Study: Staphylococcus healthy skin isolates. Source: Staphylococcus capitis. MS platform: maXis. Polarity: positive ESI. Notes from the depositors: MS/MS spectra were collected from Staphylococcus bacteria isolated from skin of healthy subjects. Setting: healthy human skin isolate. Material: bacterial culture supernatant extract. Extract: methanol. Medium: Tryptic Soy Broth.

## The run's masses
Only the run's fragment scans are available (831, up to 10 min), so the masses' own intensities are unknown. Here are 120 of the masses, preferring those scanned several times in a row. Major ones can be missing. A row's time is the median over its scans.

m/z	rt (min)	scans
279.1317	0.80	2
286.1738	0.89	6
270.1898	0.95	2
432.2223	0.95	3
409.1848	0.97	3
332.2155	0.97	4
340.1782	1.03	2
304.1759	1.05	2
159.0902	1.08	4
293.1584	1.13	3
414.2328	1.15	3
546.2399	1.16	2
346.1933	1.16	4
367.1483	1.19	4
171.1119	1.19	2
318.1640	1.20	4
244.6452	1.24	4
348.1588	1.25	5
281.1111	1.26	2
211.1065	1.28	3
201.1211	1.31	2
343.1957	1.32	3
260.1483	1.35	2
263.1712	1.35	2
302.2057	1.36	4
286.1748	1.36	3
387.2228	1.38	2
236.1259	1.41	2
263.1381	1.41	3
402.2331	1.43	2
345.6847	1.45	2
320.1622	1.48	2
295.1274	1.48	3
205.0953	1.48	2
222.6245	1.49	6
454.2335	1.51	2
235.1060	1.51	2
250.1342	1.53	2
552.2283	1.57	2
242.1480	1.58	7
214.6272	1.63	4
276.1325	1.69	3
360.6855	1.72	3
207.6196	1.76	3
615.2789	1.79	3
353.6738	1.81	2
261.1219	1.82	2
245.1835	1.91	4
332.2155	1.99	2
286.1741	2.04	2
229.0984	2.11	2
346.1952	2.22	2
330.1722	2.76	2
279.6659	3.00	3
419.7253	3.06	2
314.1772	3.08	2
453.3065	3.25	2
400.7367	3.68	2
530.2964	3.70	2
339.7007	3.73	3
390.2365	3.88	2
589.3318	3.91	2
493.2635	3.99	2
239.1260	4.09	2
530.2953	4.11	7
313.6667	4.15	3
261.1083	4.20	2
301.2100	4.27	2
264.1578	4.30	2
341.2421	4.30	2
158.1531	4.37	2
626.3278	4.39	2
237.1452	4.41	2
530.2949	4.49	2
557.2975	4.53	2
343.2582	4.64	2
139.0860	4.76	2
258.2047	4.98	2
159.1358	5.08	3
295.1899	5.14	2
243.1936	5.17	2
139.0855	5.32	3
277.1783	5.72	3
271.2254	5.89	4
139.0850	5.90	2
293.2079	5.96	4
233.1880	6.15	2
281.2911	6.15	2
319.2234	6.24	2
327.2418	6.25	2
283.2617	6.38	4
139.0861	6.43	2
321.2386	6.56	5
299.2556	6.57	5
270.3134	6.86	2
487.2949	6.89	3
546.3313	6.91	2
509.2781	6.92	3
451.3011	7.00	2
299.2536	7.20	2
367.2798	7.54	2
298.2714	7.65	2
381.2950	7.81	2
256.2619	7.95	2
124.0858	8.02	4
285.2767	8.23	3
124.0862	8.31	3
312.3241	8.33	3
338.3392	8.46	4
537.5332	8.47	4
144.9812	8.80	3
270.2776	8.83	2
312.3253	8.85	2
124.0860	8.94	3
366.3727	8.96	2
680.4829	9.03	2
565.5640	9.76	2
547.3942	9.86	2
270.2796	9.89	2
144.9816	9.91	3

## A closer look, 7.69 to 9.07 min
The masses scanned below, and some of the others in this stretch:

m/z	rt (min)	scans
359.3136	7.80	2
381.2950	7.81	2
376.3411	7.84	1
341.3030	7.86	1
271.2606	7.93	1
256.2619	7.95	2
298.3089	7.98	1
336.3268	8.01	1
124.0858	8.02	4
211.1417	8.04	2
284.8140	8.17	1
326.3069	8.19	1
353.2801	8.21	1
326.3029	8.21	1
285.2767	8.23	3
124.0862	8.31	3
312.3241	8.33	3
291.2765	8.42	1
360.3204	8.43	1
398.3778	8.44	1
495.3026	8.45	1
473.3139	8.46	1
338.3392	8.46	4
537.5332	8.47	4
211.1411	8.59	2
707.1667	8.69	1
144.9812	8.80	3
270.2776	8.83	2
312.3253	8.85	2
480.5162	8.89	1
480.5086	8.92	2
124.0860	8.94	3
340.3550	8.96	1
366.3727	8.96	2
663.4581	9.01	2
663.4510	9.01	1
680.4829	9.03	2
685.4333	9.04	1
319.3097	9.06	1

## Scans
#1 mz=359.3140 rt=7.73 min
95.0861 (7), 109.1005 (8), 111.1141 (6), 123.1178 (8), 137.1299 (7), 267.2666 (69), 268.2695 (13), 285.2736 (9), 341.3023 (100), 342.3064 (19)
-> Likely the lipid MG 18:0 (C21H42O4, [M+H]+).
Peak assignments: 95.0861 C7H11+ | 109.1005 C8H13+ | 123.1178 C9H15+ | 267.2666 C18H35O+ (C3H8O3 lost) | 341.3023 C21H41O3+ (H2O lost)

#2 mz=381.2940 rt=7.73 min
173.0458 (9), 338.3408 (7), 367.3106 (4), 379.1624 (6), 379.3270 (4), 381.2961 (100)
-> Elutes with scan 1, and together they fit one molecule, C21H42O4, as [M+H]+ there and [M+Na]+ here. That would make the ion C21H42NaO4+.

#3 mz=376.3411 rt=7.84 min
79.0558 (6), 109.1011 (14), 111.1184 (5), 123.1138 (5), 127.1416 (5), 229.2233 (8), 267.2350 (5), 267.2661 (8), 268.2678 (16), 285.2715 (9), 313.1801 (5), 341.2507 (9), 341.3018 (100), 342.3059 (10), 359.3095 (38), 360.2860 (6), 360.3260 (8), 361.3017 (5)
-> Comes out with scan 1, and the two masses fit one molecule, C21H42O4, as [M+H]+ there and [M+NH4]+ here. A weak lead: MG 18:0, C21H42O4, [M+NH4]+. A better scan would help confirm this.
Peak assignments: 79.0558 C6H7+ | 109.1011 C8H13+ | 111.1184 C8H15+ | 267.2661 C18H35O+ | 341.3018 C21H41O3+ (H2O + NH3 lost)

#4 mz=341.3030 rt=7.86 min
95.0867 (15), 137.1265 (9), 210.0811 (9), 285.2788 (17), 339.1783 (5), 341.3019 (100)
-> Comes out with scan 1, and the two masses fit one molecule, C21H42O4, as [M+H]+ there and [M+H-H2O]+ here. That would make the ion C21H41O3+.
Peak assignments: 95.0867 C7H11+ | 285.2788 C18H37O2+ (C3H4O lost) | 341.3019 precursor

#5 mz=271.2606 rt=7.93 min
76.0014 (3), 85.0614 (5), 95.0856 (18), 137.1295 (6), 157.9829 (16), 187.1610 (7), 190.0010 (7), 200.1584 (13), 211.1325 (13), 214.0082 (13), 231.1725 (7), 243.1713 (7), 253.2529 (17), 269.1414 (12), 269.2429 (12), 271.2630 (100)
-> Best ion formula, uncertain: C17H35O2+. A better scan would help confirm this.

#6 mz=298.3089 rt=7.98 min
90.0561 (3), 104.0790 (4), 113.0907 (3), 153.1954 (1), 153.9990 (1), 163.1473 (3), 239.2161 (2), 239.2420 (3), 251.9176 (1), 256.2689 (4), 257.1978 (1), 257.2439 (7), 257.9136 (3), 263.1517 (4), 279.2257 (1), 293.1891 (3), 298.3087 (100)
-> Best ion formula, uncertain: C19H40NO+. A better scan would help confirm this.

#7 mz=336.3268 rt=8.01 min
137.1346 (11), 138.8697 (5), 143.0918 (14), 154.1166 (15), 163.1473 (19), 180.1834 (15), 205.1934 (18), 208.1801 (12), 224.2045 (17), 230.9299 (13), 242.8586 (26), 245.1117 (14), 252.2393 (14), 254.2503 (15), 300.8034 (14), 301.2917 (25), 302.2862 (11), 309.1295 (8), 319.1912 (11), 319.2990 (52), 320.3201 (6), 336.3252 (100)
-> Best ion formula, uncertain: C22H42NO+. A better scan would help confirm this.

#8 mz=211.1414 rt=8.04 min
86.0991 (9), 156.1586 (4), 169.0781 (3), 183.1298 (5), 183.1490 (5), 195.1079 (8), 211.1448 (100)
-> Composition C11H19N2O2+; not identified further. A better scan would help confirm this.

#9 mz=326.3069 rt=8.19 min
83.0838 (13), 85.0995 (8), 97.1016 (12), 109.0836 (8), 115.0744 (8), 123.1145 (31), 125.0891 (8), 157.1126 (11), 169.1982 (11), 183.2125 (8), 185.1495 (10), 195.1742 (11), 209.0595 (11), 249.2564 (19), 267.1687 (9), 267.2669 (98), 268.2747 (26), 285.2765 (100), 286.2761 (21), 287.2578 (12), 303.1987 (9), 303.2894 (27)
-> Best ion formula, uncertain: C20H40NO2+.
Peak assignments: 83.0838 C6H11+ | 85.0995 C6H13+ | 97.1016 C7H13+ | 115.0744 C6H11O2+ | 183.2125 C13H27+ (C7H13NO2 lost) | 195.1742 C13H23O+ (C7H17NO lost) | 249.2564 C18H33+ (C2H7NO2 lost) | 267.2669 C18H35O+ (C2H5NO lost) | 285.2765 C18H37O2+ (C2H3N lost) | 286.2761 C17H36NO2+ (C3H4 lost)

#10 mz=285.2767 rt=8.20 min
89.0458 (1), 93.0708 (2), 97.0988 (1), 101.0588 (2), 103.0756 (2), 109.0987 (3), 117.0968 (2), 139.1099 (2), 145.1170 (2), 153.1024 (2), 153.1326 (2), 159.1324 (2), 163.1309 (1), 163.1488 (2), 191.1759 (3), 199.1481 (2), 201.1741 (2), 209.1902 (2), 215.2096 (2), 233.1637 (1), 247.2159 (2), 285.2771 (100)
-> Best ion formula, uncertain: C18H37O2+. A better scan would help confirm this.

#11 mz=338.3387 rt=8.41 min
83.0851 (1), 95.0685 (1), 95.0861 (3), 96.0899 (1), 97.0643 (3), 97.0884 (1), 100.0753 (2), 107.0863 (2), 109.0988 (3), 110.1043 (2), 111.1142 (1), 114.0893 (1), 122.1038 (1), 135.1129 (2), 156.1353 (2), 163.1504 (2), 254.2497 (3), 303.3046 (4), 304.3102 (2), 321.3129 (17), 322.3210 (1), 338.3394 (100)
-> A weak lead: FA 22:1 amide, C22H43NO, [M+H]+.
Peak assignments: 83.0851 C6H11+ | 95.0861 C7H11+ | 97.0643 C6H9O+ | 100.0753 C5H10NO+ | 107.0863 C8H11+ | 114.0893 C6H12NO+ | 254.2497 C16H32NO+ (C6H12 lost) | 303.3046 C22H39+ (H2O + NH3 lost) | 321.3129 C22H41O+ (NH3 lost) | 338.3394 precursor

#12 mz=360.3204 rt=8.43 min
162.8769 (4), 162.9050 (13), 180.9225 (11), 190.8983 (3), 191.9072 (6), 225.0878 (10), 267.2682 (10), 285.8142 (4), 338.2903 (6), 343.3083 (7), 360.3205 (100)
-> Elutes with scan 11, and together they fit one molecule, C22H43NO, as [M+H]+ there and [M+Na]+ here. The ion is then C22H43NNaO+.

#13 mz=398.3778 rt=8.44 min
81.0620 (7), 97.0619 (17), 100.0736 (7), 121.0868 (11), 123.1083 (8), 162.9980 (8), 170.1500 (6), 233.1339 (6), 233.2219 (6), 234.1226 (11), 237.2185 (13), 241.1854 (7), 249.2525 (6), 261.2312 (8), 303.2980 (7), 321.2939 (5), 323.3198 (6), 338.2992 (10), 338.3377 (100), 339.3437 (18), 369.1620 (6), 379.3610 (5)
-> Best ion formula, uncertain: C24H49N2O2+. What was isolated is the M+1 isotope of that ion.

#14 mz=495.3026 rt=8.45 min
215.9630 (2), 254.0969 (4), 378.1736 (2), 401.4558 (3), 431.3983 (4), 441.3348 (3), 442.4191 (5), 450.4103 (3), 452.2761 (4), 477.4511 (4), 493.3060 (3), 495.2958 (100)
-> Composition C29H45NaO3P+; not identified further. Another ion of the same compound would help confirm this.

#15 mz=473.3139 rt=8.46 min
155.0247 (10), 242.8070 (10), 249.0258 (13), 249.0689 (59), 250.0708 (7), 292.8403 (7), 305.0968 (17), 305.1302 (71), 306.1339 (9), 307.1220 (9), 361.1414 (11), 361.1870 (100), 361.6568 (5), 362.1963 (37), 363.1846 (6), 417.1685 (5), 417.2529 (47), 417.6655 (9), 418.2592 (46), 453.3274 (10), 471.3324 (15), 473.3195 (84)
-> Ion C29H46O3P+, likely [M+H]+ of C29H45O3P; structure open.

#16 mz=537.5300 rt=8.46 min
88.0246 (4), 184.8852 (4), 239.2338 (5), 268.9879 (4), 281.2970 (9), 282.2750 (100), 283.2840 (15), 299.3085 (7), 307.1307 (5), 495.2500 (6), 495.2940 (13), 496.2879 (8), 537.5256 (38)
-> Composition C34H69N2O2+; not identified further. Some main peaks are unassigned, so the spectrum may be mixed.

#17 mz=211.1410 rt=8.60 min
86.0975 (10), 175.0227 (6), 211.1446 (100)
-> Ion C11H19N2O2+, likely [M+H]+ of C11H18N2O2; structure open. A better scan would help confirm this.
Peak assignments: 86.0975 C5H12N+ (C6H7NO2 lost) | 211.1446 precursor
Candidates for C11H18N2O2 [M+H]+, with the chance of each: Cyclo(proline-leucine), CC(C)CC1NC(=O)C2CCCN2C1=O 0.24 | CCCCC1NC(=O)C2CCCN2C1=O 0.03 | not listed 0.73

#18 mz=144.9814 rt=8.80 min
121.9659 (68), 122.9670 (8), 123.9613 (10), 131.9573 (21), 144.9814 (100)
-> Reads as inorganic or metal-containing ion.

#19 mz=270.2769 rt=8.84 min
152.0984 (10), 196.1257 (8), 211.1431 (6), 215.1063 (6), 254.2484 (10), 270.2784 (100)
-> Best ion formula, uncertain: C17H36NO+. A better scan would help confirm this.

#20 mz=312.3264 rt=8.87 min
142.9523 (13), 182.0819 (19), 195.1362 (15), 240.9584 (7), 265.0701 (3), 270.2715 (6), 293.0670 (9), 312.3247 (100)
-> Best ion formula, uncertain: C20H42NO+. A better scan would help confirm this.

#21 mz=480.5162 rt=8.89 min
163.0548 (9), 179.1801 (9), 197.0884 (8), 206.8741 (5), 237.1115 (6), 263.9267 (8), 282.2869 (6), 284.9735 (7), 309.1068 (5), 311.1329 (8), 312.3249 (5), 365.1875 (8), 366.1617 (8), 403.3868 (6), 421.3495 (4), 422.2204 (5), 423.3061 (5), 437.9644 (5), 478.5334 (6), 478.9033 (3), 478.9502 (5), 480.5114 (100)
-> Best ion formula, uncertain: C32H66NO+. A better scan would help confirm this.

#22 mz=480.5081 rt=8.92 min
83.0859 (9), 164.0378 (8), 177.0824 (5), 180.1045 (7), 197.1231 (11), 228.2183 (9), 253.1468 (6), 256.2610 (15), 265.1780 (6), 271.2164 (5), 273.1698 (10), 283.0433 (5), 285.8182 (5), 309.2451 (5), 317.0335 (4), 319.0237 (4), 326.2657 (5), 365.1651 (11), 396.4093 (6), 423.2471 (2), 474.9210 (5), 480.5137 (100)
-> Best ion formula, uncertain: C32H66NO+. A better scan would help confirm this.

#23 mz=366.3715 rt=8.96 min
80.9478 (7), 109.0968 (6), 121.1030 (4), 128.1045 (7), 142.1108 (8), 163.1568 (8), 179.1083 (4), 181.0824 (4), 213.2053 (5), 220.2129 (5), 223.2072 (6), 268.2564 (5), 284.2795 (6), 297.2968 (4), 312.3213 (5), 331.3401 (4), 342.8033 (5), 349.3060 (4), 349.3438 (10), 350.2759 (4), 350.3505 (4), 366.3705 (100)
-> A weak lead: FA 24:1 amide, C24H47NO, [M+H]+.

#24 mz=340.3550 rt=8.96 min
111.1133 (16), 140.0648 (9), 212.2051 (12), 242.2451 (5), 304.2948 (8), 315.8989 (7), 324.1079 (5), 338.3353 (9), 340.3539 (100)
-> Best ion formula, uncertain: C22H46NO+. A better scan would help confirm this.

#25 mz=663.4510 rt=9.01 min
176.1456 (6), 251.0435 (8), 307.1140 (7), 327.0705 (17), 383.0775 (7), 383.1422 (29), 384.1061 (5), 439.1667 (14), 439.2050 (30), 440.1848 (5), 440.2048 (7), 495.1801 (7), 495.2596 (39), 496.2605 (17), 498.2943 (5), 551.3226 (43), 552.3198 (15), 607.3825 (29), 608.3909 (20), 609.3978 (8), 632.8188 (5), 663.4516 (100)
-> Composition C42H64O4P+; not identified further. Likely class: Organic phosphoric acids and derivatives.
Peak assignments: 251.0435 C12H12O4P+ | 307.1140 C23H15O+ | 383.1422 C22H24O4P+ | 439.2050 C26H32O4P+ | 495.2596 C30H40O4P+ (C12H24 lost) | 551.3226 C34H48O4P+ (C8H16 lost) | 663.4516 precursor
Candidates for C42H63O4P [M+H]+, with the chance of each: Tris(2,4-di-tert-butylphenyl)phosphate, CC(C)(C)c1ccc(OP(=O)(Oc2ccc(C(C)(C)C)cc2C(C)(C)C)Oc2ccc(C(C)(C)C)cc2C(C)(C)C)c(C(C)(C)C)c1 0.15 | not listed 0.85

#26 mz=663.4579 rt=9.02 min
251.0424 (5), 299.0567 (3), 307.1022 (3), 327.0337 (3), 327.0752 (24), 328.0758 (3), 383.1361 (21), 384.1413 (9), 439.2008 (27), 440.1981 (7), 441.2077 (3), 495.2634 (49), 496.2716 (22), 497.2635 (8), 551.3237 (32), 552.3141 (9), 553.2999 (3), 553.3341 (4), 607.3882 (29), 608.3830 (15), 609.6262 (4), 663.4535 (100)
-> C42H63O4P, [M+H]+: Tris(2,4-di-tert-butylphenyl)phosphate or an isomer (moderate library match). CC(C)(C)c1ccc(OP(=O)(Oc2ccc(C(C)(C)C)cc2C(C)(C)C)Oc2ccc(C(C)(C)C)cc2C(C)(C)C)c(C(C)(C)C)c1. Belongs to Organic acids and derivatives > Organic phosphoric acids and derivatives.
Peak assignments: 327.0752 C18H16O4P+ | 383.1361 C22H24O4P+ | 439.2008 C26H32O4P+ | 495.2634 C30H40O4P+ (C12H24 lost) | 607.3882 C38H56O4P+ (C4H8 lost) | 663.4535 precursor

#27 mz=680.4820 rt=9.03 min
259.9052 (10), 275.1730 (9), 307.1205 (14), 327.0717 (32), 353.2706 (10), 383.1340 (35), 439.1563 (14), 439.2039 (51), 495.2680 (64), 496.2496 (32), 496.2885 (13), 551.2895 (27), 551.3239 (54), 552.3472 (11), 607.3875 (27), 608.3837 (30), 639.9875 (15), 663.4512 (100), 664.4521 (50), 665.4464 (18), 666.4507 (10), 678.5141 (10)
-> Elutes with scan 26, and together they fit one molecule, C42H63O4P, as [M+H]+ there and [M+NH4]+ here. So this ion is probably C42H67NO4P+.
Peak assignments: 439.2039 C26H32O4P+ | 495.2680 C30H40O4P+ (C12H27N lost) | 551.3239 C34H48O4P+ (C8H19N lost) | 607.3875 C38H56O4P+ (C4H11N lost) | 608.3837 C37H55NO4P+ (C5H12 lost) | 663.4512 C42H64O4P+ (NH3 lost) | 664.4521 C41H63NO4P+ (CH4 lost)

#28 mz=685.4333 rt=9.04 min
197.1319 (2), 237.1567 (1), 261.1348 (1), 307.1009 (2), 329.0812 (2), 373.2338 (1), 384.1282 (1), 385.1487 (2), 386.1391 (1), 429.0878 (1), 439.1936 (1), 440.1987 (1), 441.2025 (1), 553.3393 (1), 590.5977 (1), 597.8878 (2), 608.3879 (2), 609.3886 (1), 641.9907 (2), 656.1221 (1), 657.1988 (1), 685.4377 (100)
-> Composition C42H63NaO4P+; not identified further. Another ion of the same compound would help confirm this.

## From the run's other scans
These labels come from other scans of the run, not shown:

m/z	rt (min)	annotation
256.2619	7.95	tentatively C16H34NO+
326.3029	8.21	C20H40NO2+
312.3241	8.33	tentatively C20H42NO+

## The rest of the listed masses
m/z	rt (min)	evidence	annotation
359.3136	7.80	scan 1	likely MG 18:0, C21H42O4 [M+H]+
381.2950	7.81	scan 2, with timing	probably [M+Na]+ of the molecule that gives 359.3136 (likely MG 18:0)
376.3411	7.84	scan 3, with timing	probably [M+NH4]+ of the molecule that gives 359.3136 (likely MG 18:0)
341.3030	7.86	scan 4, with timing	probably [M+H-H2O]+ of the molecule that gives 359.3136 (likely MG 18:0)
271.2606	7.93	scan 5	tentatively C17H35O2+
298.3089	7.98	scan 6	tentatively C19H40NO+
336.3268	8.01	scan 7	tentatively C22H42NO+
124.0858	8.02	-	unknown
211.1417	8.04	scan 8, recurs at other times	probably C11H19N2O2+ (perhaps background, or a peak's tail)
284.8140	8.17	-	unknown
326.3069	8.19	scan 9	tentatively C20H40NO2+
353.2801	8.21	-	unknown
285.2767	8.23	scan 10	tentatively C18H37O2+
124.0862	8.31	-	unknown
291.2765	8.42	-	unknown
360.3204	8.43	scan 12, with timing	probably [M+Na]+ of the molecule that gives 338.3392 (tentatively FA 22:1 amide), usually a lab contaminant
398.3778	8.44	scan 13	perhaps an isotope peak of C24H49N2O2+
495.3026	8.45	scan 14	probably C29H45NaO3P+
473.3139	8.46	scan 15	probably C29H45O3P [M+H]+
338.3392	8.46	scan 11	tentatively FA 22:1 amide, C22H43NO [M+H]+, usually a lab contaminant
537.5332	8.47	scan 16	probably C34H69N2O2+ (the spectrum may be mixed)
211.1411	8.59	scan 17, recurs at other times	probably C11H18N2O2 [M+H]+ (perhaps background, or a peak's tail)
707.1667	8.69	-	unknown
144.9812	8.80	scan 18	probably an inorganic or metal-containing ion
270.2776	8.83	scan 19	tentatively C17H36NO+
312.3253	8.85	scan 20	tentatively C20H42NO+
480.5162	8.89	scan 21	tentatively C32H66NO+
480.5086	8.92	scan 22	tentatively C32H66NO+
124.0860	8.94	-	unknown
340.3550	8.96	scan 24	tentatively C22H46NO+
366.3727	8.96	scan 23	tentatively FA 24:1 amide, C24H47NO [M+H]+, usually a lab contaminant
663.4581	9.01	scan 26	tentatively Tris(2,4-di-tert-butylphenyl)phosphate or an isomer, C42H63O4P [M+H]+, usually a lab contaminant
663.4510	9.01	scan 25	C42H64O4P+
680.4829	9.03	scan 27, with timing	probably [M+NH4]+ of the molecule that gives 663.4581 (tentatively Tris(2,4-di-tert-butylphenyl)phosphate or an isomer), usually a lab contaminant
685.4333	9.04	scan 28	probably C42H63NaO4P+
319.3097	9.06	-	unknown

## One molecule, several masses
- At 7.80 min, 4 masses probably come from one molecule, likely MG 18:0 (C21H42O4): 359.3136 [M+H]+, 381.2950 [M+Na]+, 376.3411 [M+NH4]+ and 341.3030 [M+H-H2O]+.
- At 8.46 min, 2 masses probably come from one molecule, tentatively FA 22:1 amide (C22H43NO), usually a lab contaminant: 338.3392 [M+H]+ and 360.3204 [M+Na]+.
- At 9.01 min, 2 masses probably come from one molecule, tentatively Tris(2,4-di-tert-butylphenyl)phosphate or an isomer (C42H63O4P), usually a lab contaminant: 663.4581 [M+H]+ and 680.4829 [M+NH4]+.